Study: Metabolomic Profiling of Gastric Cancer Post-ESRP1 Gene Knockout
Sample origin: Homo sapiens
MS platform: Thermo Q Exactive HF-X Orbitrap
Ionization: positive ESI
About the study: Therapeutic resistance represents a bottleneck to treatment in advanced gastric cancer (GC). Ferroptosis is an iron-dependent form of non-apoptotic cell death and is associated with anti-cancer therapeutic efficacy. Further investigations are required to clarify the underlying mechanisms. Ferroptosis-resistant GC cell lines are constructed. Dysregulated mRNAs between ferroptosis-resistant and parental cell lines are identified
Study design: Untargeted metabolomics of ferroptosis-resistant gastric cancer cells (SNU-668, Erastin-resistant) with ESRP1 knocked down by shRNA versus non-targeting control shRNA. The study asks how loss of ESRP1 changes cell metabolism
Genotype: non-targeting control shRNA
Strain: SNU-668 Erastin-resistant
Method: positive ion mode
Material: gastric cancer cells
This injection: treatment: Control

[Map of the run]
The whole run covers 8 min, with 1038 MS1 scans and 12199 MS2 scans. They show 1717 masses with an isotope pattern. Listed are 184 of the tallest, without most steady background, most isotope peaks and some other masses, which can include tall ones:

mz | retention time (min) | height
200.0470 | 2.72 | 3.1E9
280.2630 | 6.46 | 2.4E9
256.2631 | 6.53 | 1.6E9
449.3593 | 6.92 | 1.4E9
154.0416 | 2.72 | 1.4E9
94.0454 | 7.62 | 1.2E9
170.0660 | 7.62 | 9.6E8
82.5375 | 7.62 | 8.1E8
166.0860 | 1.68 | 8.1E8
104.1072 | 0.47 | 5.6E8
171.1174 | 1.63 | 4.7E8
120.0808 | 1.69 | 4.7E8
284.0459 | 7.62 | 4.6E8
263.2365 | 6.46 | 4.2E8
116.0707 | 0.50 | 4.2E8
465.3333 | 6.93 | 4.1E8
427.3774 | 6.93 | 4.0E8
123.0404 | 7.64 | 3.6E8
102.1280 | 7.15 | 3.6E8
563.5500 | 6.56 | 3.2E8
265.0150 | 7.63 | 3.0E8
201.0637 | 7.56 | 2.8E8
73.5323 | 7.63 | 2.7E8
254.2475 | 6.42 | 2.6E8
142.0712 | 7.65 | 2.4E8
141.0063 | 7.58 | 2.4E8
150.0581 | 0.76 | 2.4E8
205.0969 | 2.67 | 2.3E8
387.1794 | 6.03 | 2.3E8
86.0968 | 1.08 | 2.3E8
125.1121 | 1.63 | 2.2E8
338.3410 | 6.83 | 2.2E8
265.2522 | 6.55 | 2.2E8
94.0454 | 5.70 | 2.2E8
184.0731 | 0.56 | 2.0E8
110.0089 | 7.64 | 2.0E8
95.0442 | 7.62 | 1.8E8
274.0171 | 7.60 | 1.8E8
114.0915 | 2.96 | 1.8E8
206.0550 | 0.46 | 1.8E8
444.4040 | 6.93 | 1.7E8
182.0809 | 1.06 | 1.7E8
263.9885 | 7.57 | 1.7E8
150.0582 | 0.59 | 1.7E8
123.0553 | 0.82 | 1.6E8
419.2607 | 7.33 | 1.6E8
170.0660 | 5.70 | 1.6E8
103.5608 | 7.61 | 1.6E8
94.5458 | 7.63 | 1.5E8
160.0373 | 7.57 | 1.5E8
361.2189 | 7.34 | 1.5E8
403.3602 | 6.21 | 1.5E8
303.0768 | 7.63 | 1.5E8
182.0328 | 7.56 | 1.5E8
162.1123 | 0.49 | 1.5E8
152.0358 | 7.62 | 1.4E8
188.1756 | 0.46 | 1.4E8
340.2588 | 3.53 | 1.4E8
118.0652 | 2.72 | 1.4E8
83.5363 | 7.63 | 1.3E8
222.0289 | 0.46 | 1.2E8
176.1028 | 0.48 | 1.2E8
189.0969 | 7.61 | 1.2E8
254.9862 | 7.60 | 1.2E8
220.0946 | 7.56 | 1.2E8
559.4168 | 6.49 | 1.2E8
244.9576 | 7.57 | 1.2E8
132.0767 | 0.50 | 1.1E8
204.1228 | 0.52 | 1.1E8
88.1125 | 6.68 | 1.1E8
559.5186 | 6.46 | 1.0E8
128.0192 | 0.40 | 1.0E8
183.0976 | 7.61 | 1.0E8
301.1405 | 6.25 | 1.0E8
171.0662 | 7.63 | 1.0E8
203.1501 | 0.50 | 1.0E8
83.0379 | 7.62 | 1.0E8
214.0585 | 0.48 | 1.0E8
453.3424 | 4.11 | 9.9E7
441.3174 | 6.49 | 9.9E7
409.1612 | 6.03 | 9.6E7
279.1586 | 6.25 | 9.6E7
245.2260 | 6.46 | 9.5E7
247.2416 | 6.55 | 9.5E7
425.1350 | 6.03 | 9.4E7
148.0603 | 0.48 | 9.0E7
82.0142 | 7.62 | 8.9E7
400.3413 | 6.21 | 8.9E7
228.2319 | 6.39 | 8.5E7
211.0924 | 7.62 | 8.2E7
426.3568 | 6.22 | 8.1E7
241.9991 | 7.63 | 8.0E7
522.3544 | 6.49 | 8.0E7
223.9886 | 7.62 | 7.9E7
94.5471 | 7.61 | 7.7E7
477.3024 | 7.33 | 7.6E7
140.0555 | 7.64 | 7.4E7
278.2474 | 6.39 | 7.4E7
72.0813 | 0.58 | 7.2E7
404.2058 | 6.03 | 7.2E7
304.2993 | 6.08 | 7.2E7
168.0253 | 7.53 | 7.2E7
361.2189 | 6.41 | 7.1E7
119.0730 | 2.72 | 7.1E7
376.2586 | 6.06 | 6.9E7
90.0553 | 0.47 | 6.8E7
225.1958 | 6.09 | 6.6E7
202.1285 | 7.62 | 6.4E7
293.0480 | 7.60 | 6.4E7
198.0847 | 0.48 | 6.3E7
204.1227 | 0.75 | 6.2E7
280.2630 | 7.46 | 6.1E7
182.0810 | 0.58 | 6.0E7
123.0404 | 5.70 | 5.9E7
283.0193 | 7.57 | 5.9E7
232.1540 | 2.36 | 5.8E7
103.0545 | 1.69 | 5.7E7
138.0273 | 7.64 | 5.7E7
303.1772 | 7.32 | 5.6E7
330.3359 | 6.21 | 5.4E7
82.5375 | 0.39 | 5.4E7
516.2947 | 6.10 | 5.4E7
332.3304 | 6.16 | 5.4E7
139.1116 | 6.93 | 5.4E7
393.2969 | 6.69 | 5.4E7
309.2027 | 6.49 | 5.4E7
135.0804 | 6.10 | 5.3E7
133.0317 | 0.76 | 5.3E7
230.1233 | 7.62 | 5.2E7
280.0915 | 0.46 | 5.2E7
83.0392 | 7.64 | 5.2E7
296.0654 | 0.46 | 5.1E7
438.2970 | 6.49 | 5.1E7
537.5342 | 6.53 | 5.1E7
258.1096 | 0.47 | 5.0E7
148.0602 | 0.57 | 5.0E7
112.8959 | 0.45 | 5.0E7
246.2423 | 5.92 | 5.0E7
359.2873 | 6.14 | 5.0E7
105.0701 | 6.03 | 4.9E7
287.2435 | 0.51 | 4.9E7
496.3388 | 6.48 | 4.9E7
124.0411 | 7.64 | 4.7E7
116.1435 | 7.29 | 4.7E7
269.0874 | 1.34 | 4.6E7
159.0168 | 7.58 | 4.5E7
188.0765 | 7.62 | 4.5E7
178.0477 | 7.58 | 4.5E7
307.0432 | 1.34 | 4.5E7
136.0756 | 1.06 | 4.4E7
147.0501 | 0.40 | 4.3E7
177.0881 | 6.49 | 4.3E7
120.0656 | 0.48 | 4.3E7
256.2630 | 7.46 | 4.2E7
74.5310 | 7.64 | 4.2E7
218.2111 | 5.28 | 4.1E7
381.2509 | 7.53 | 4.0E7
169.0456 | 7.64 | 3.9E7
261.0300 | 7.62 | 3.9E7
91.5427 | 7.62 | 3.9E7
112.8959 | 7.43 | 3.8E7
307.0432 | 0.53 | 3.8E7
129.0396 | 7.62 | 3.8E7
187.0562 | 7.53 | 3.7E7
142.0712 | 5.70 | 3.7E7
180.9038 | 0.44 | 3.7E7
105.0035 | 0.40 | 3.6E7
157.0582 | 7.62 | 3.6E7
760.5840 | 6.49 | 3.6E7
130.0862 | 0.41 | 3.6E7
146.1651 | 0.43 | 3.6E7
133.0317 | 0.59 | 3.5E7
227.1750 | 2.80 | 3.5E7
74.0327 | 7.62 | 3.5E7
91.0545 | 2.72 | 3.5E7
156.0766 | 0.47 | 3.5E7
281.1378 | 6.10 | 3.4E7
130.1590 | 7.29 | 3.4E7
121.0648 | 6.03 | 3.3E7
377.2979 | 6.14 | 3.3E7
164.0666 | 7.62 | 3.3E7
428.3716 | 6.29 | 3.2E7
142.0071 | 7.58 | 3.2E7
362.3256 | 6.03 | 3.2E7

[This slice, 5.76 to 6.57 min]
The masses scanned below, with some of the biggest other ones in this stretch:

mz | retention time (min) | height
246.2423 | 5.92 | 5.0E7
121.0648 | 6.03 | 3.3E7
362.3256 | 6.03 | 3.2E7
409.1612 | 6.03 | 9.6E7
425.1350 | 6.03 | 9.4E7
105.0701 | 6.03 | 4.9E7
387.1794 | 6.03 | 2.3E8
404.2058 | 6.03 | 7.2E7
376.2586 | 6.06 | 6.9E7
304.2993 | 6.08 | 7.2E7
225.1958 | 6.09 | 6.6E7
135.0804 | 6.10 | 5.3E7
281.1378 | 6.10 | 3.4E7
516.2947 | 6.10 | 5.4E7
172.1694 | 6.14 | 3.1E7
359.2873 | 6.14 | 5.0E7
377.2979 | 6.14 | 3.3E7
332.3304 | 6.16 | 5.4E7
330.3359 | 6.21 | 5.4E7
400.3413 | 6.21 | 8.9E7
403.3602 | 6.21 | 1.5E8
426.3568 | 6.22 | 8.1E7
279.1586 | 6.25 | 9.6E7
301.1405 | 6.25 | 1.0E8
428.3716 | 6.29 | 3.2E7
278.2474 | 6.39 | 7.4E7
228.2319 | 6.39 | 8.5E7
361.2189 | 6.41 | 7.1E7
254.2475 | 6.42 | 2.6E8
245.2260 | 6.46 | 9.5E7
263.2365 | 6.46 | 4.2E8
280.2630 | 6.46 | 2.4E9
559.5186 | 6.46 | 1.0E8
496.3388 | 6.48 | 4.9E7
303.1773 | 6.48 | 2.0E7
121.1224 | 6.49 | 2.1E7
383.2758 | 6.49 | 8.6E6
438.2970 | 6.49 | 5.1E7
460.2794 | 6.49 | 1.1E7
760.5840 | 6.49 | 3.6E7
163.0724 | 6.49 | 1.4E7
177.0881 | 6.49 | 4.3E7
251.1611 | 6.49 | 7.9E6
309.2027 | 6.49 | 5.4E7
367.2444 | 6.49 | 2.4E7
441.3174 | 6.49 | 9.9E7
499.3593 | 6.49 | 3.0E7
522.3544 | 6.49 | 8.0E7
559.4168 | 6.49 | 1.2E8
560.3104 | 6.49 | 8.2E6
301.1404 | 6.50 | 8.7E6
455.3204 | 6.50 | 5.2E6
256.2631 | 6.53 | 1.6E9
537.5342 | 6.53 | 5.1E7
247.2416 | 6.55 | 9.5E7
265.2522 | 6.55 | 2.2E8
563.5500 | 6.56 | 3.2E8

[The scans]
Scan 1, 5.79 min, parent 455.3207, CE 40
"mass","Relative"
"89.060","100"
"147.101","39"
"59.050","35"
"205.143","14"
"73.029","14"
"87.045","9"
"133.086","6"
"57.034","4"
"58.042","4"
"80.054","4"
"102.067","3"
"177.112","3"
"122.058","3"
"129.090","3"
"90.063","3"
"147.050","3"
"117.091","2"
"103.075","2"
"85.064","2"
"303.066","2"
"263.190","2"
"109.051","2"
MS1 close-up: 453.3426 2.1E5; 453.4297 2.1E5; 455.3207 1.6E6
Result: C22H47O9+; most likely C22H46O9 as [M+H]+. No structure assigned. Class: Organooxygen compounds.
Peak formulas, by exact mass:
- 205.143 = C10H21O4+
- 147.101 = C7H15O3+
- 133.086 = C6H13O3+
- 89.060 = C4H9O2+
- 87.045 = C4H7O2+
- 73.029 = C3H5O2+
- 59.050 = C3H7O+
- 57.034 = C3H5O+

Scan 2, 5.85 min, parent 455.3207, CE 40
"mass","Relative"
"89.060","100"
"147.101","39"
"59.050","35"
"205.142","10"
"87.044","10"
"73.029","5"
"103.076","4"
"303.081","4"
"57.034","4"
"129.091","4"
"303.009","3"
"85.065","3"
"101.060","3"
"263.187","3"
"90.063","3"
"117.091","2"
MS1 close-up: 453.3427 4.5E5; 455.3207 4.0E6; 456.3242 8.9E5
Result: C22H47O9+; most likely C22H46O9 as [M+H]+. No structure assigned. Class: Organooxygen compounds.
Peak formulas, by exact mass:
- 147.101 = C7H15O3+
- 103.076 = C5H11O2+
- 89.060 = C4H9O2+
- 87.044 = C4H7O2+
- 73.029 = C3H5O2+
- 59.050 = C3H7O+

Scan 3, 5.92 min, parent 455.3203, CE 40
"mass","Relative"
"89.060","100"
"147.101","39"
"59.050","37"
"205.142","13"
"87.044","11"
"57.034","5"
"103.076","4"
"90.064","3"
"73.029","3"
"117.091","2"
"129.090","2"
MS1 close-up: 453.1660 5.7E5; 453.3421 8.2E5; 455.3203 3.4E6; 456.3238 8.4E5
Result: C22H47O9+; most likely C22H46O9 as [M+H]+. No structure assigned. Class: Organooxygen compounds.
Peak formulas, by exact mass:
- 147.101 = C7H15O3+
- 89.060 = C4H9O2+
- 87.044 = C4H7O2+
- 59.050 = C3H7O+
- 57.034 = C3H5O+

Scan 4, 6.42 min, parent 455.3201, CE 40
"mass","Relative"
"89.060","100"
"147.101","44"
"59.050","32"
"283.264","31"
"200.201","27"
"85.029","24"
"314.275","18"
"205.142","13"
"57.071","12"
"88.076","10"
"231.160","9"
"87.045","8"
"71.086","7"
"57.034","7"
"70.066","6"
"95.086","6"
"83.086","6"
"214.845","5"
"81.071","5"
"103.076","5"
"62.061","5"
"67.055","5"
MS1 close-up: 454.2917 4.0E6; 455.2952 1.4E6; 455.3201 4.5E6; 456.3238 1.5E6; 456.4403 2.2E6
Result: C22H47O9+; most likely C22H46O9 as [M+H]+. No structure assigned. Class: Organooxygen compounds. A better scan would help confirm this.
Peak formulas, by exact mass:
- 231.160 = C12H23O4+
- 147.101 = C7H15O3+
- 103.076 = C5H11O2+
- 95.086 = C7H11+
- 89.060 = C4H9O2+
- 87.045 = C4H7O2+
- 85.029 = C4H5O2+
- 83.086 = C6H11+
- 81.071 = C6H9+
- 71.086 = C5H11+
- 67.055 = C5H7+
- 59.050 = C3H7O+
- 57.071 = C4H9+
- 57.034 = C3H5O+

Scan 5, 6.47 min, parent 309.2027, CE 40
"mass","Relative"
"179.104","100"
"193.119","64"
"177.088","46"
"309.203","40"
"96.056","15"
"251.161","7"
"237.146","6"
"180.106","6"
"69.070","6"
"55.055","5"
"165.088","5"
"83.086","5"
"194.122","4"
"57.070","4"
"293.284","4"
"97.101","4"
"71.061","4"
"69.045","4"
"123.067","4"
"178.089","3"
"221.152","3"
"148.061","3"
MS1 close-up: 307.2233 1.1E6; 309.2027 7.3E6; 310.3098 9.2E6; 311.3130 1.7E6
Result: Ion formula probably C16H30NaO4+. This spectrum alone may not be enough to confirm it.
Peak formulas, by exact mass:
- 309.203 = precursor
- 237.146 = C12H22NaO3+ (C4H8O lost)
- 193.119 = C10H18NaO2+
- 179.104 = C9H16NaO2+
- 177.088 = C9H14NaO2+
- 165.088 = C8H14NaO2+
- 83.086 = C6H11+
- 69.070 = C5H9+
- 57.070 = C4H9+
- 55.055 = C4H7+

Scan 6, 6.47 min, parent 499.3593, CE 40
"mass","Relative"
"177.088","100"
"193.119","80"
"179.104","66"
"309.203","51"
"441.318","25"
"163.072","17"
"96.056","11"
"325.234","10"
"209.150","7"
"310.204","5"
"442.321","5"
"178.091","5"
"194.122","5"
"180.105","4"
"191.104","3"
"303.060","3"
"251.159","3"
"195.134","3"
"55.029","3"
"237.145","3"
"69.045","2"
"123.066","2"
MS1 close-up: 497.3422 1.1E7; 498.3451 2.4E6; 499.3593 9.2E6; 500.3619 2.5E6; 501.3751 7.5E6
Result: Fragments with one fitting formula: 96.056 C4H6N3+. Tentative formulas, best first: C24H47N6O5+, score 0.12.

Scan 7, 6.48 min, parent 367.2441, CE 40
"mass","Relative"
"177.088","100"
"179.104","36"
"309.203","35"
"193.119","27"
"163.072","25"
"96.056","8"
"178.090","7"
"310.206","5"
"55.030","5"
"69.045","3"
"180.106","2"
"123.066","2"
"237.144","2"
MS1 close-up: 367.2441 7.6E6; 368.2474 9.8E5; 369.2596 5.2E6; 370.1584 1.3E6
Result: Fragments with one fitting formula: 96.056 C4H6N3+. Tentative formulas, best first: C17H31N6O3+, score 0.13.

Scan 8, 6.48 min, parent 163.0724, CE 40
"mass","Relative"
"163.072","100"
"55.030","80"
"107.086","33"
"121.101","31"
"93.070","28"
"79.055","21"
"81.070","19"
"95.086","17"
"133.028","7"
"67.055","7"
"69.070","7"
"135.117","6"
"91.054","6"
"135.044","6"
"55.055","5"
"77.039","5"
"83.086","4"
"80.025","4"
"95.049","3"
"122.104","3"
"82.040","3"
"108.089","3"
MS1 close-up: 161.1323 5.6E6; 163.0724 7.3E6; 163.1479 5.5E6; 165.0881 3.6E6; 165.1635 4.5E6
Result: Ion formula probably C8H12NaO2+. Another ion of the same compound would help confirm this.
Peak formulas, by exact mass:
- 163.072 = precursor
- 95.086 = C7H11+ (CHNaO2 lost)
- 93.070 = C7H9+ (CH3NaO2 lost)
- 91.054 = C7H7+
- 83.086 = C6H11+ (C2HNaO2 lost)
- 81.070 = C6H9+ (C2H3NaO2 lost)
- 79.055 = C6H7+ (C2H5NaO2 lost)
- 77.039 = C6H5+
- 69.070 = C5H9+ (C3H3NaO2 lost)
- 67.055 = C5H7+ (C3H5NaO2 lost)
- 55.055 = C4H7+

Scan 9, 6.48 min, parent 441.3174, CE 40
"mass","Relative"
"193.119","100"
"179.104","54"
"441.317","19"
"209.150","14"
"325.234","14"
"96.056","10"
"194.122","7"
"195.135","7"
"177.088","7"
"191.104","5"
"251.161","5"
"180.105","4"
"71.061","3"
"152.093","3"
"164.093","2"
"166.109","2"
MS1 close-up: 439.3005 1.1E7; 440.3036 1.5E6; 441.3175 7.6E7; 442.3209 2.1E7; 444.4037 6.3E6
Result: Fragments with one fitting formula: 96.056 C4H6N3+. Tentative formulas, best first: C21H41N6O4+, score 0.10.

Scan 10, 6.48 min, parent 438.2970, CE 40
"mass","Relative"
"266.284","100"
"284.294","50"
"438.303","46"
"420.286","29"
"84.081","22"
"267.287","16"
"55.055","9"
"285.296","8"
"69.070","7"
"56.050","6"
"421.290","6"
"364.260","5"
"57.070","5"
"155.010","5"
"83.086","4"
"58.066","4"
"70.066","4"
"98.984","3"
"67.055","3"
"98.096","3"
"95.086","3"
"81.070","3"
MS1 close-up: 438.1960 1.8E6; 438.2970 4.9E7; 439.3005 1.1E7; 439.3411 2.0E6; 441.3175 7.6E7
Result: C21H44NO6P, [M+H]+: LPE O-16:1 or an isomer (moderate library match).
Peak formulas, by exact mass:
- 438.303 = precursor
- 420.286 = C21H43NO5P+ (H2O lost)
- 364.260 = C18H39NO4P+ (C3H6O2 lost)
- 284.294 = C18H38NO+
- 266.284 = C18H36N+
- 155.010 = C3H8O5P+
- 98.984 = H4O4P+
- 98.096 = C6H12N+
- 95.086 = C7H11+
- 84.081 = C5H10N+
- 83.086 = C6H11+
- 81.070 = C6H9+

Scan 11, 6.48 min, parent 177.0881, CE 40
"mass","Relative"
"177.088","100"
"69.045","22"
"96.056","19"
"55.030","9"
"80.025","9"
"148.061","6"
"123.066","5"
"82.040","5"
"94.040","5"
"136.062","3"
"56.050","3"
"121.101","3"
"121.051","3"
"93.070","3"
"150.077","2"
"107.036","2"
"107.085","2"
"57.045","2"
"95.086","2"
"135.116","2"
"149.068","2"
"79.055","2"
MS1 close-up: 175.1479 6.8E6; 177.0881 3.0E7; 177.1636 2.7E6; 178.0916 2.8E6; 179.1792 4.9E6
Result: Comes out with scan 5, whose fragments include this mass, so it may be a piece formed before the scan. From this scan alone: Ion formula probably C9H14NaO2+. Another ion of the same compound would help confirm this.

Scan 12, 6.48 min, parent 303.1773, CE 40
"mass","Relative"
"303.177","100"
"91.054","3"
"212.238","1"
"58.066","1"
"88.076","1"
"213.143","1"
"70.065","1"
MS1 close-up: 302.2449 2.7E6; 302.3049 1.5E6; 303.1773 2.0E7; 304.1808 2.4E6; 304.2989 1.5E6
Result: Fragments with one fitting formula: 91.054 C7H7+, 88.076 C4H10NO+, 70.065 C4H8N+. Commonly read as 91.054 (benzyl or tropylium), though other structures fit.

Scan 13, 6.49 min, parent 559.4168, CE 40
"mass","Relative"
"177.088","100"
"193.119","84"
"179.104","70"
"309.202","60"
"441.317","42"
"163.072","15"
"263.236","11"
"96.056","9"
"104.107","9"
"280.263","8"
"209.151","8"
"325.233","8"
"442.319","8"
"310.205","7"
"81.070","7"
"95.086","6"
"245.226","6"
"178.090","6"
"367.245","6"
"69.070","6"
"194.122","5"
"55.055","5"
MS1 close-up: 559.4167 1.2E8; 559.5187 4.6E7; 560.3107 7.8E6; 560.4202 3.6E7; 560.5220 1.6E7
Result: Fragments with one fitting formula: 104.107 C5H14NO+, 96.056 C4H6N3+, 95.086 C7H11+, 81.070 C6H9+, 69.070 C5H9+, 55.055 C4H7+. Tentative formulas, best first: C27H55N6O6+, score 0.10.

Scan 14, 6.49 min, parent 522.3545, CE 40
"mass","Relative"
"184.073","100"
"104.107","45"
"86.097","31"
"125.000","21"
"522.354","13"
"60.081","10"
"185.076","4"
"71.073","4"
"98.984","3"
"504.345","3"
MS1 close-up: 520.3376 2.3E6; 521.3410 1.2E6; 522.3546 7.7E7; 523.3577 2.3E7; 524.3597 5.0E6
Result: Fragments are those of a lysophosphatidylcholine. Mass fits LPC 18:1, C26H52NO7P, as [M+H]+.
Peak formulas, by exact mass:
- 522.354 = precursor
- 184.073 = C5H15NO4P+
- 125.000 = C2H6O4P+
- 104.107 = C5H14NO+
- 86.097 = C5H12N+
- 60.081 = C3H10N+

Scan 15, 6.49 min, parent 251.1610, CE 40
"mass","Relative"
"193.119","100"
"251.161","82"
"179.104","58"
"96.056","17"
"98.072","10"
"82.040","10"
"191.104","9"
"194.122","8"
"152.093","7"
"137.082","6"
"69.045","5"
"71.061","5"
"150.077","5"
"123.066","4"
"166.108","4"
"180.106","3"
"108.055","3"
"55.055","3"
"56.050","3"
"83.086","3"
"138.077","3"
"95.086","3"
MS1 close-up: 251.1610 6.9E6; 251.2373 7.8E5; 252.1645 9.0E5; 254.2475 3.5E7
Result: Tentative formulas, best first: C11H19N6O+, score 0.52. If right, neutral C11H18N6O, [M+H]+. Assuming C11H19N6O+: peaks explained: 193.119 C8H13N6+, 191.104 C8H11N6+, 179.104 C7H11N6+, 166.108 C7H12N5+, 152.093 C6H10N5+, 150.077 C6H8N5+, 137.082 C6H9N4+, 123.066 C5H7N4+, 98.072 C4H8N3+, 96.056 C4H6N3+, 82.040 C3H4N3+, 71.061 C3H7N2+, 69.045 C3H5N2+.

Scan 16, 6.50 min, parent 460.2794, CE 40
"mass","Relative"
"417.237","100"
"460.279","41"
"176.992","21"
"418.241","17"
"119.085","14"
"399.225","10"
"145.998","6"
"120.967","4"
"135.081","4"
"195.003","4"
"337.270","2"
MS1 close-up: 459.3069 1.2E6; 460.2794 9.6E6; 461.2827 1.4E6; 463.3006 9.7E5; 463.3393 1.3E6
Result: Elutes with scan 10, and the two masses fit one molecule, C21H44NO6P, as [M+H]+ there and [M+Na]+ here. Tentatively the lipid LPE O-16:1 (C21H44NO6P, [M+Na]+).
Peak formulas, by exact mass:
- 460.279 = precursor
- 417.237 = C19H39NaO6P+ (C2H5N lost)
- 195.003 = C3H9NaO6P+
- 176.992 = C3H7NaO5P+
- 145.998 = C2H6NNaO3P+
- 135.081 = C9H11O+
- 119.085 = C9H11+

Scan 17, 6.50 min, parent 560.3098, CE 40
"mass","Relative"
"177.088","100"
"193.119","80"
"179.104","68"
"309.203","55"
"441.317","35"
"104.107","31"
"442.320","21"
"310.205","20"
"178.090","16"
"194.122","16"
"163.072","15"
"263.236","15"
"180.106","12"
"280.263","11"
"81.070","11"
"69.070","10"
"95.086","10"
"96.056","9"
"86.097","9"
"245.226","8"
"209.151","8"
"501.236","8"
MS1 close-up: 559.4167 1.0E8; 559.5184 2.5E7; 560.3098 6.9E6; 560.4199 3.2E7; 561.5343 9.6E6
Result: Elutes with scan 14, and together they fit one molecule, C26H52NO7P, as [M+H]+ there and [M+K]+ here. So this ion is probably C26H52KNO7P+.

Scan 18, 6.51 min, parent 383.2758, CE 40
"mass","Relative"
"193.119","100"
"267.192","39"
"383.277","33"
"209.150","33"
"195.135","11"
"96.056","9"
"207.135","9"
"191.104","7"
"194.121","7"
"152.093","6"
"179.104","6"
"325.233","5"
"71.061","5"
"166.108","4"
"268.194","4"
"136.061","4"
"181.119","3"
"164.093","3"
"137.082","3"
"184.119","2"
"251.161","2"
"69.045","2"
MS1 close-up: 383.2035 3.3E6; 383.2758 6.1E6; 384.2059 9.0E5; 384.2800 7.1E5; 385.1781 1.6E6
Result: Fragments with one fitting formula: 152.093 C6H10N5+, 96.056 C4H6N3+. Tentative formulas, best first: C18H35N6O3+, score 0.12.

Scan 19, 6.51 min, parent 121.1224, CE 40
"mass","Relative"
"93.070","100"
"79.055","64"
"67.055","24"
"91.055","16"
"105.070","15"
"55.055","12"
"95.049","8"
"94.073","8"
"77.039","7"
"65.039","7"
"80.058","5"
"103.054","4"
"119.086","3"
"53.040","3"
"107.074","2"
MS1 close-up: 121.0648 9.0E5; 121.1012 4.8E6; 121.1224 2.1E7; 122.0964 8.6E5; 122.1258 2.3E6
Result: Not annotated.

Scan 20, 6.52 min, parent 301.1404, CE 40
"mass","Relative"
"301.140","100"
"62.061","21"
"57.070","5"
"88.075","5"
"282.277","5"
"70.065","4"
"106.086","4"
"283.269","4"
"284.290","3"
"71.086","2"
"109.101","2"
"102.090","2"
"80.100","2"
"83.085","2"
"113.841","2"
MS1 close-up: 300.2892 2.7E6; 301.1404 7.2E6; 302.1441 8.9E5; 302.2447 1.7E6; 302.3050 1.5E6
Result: Fragments with one fitting formula: 109.101 C8H13+, 106.086 C4H12NO2+, 88.075 C4H10NO+, 83.085 C6H11+, 71.086 C5H11+, 70.065 C4H8N+, 62.061 C2H8NO+, 57.070 C4H9+. Commonly read as 70.065 (proline immonium), though other structures fit.

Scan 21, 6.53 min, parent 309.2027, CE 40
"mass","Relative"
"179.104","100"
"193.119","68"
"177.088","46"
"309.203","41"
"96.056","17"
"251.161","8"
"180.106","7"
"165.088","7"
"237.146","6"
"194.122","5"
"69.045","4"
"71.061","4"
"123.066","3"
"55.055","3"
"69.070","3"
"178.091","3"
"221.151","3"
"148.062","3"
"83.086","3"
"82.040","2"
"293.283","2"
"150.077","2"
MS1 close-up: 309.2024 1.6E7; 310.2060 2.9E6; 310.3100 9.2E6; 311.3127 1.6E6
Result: Ion formula probably C16H30NaO4+. This spectrum alone may not be enough to confirm it.
Peak formulas, by exact mass:
- 309.203 = precursor
- 237.146 = C12H22NaO3+ (C4H8O lost)
- 193.119 = C10H18NaO2+
- 179.104 = C9H16NaO2+
- 177.088 = C9H14NaO2+
- 165.088 = C8H14NaO2+

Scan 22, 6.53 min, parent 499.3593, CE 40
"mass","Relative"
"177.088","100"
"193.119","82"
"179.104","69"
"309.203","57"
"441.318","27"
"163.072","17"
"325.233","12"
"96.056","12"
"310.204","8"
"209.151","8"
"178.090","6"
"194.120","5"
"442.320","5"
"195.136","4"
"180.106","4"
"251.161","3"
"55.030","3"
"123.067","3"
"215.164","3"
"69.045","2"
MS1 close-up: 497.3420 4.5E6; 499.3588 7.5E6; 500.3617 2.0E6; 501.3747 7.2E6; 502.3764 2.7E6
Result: Fragments with one fitting formula: 96.056 C4H6N3+. Tentative formulas, best first: C24H47N6O5+, score 0.12.

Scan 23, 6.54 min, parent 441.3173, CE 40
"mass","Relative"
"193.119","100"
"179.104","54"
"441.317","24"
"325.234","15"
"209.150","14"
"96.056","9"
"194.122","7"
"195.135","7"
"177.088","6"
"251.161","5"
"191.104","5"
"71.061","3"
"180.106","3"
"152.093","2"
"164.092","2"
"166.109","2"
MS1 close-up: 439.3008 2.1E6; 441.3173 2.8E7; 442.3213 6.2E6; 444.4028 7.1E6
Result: Fragments with one fitting formula: 96.056 C4H6N3+. Tentative formulas, best first: C21H41N6O4+, score 0.09.

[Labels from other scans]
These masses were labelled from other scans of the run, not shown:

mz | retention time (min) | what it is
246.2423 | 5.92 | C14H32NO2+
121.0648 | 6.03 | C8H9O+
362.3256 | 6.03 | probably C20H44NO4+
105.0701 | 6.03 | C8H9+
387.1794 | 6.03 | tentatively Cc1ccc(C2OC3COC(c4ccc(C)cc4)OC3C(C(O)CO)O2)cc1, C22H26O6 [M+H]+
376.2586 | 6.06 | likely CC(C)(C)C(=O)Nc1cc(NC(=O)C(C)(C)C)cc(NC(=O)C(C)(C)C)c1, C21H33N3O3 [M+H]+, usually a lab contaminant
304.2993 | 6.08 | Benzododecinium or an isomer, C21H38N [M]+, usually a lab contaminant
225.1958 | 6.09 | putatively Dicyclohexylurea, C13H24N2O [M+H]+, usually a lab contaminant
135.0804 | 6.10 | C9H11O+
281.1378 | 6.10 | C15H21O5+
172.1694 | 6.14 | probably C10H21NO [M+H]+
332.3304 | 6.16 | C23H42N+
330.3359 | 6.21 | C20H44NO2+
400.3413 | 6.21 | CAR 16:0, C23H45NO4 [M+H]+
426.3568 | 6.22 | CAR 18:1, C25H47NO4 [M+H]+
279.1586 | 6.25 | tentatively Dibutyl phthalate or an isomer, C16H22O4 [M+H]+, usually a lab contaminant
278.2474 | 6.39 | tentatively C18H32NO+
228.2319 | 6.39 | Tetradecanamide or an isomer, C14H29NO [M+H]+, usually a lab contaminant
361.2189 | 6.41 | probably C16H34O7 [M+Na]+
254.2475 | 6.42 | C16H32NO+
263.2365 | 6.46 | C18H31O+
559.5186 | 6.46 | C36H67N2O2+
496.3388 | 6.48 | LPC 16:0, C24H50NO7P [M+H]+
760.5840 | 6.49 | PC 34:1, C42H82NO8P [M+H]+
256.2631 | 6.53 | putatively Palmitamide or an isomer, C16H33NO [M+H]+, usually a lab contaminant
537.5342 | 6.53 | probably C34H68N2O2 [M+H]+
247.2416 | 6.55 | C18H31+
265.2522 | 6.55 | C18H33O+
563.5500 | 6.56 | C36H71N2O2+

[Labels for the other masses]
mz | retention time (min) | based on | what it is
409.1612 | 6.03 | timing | probably [M+Na]+ of the molecule that gives 387.1794 (C22H26O6)
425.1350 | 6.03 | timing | probably [M+K]+ of the molecule that gives 387.1794 (C22H26O6)
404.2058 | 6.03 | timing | probably [M+NH4]+ of the molecule that gives 387.1794 (C22H26O6)
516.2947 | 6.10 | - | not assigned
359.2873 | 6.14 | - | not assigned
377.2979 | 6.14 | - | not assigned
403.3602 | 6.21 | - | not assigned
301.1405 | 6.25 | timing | probably [M+Na]+ of the molecule that gives 279.1586 (tentatively Dibutyl phthalate or an isomer), usually a lab contaminant
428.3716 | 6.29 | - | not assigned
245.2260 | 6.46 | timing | probably [M+H-H2O]+ of the molecule that gives 263.2365 (C18H30O)
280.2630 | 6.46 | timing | probably [M+NH4]+ of the molecule that gives 263.2365 (C18H30O)
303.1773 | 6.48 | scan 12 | not assigned
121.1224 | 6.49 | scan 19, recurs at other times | not assigned (perhaps background, or a peak's tail)
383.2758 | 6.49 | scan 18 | not assigned
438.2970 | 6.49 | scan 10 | tentatively LPE O-16:1 or an isomer, C21H44NO6P [M+H]+
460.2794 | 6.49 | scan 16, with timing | probably [M+Na]+ of the molecule that gives 438.2970 (tentatively LPE O-16:1 or an isomer)
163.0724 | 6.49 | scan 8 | tentatively C8H12NaO2+
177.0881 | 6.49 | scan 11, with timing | C9H14NaO2+, probably an in-source fragment of the molecule that gives 309.2027 (tentatively C16H30NaO4+)
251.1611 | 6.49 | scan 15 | not assigned
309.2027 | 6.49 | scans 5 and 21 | tentatively C16H30NaO4+
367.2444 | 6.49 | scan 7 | not assigned
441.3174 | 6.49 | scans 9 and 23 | not assigned
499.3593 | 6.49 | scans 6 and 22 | not assigned
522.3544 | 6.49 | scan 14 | LPC 18:1, C26H52NO7P [M+H]+
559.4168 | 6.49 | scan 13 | not assigned
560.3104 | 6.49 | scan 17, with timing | probably [M+K]+ of the molecule that gives 522.3544 (LPC 18:1)
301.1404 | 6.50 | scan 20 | not assigned
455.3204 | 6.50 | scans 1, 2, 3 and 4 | probably C22H46O9 [M+H]+

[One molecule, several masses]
- At 6.03 min, 4 masses probably come from one molecule, tentatively Cc1ccc(C2OC3COC(c4ccc(C)cc4)OC3C(C(O)CO)O2)cc1 (C22H26O6): 387.1794 [M+H]+, 409.1612 [M+Na]+, 404.2058 [M+NH4]+ and 425.1350 [M+K]+.
- At 6.25 min, 2 masses probably come from one molecule, tentatively Dibutyl phthalate or an isomer (C16H22O4), usually a lab contaminant: 279.1586 [M+H]+ and 301.1405 [M+Na]+.
- At 6.46 min, 3 masses probably come from one molecule, C18H30O: 263.2365 [M+H]+, 280.2630 [M+NH4]+ and 245.2260 [M+H-H2O]+.
- At 6.49 min, 2 masses probably come from one molecule, tentatively LPE O-16:1 or an isomer (C21H44NO6P): 438.2970 [M+H]+ and 460.2794 [M+Na]+.
- At 6.49 min, 2 masses probably come from one molecule, LPC 18:1 (C26H52NO7P): 522.3544 [M+H]+ and 560.3104 [M+K]+.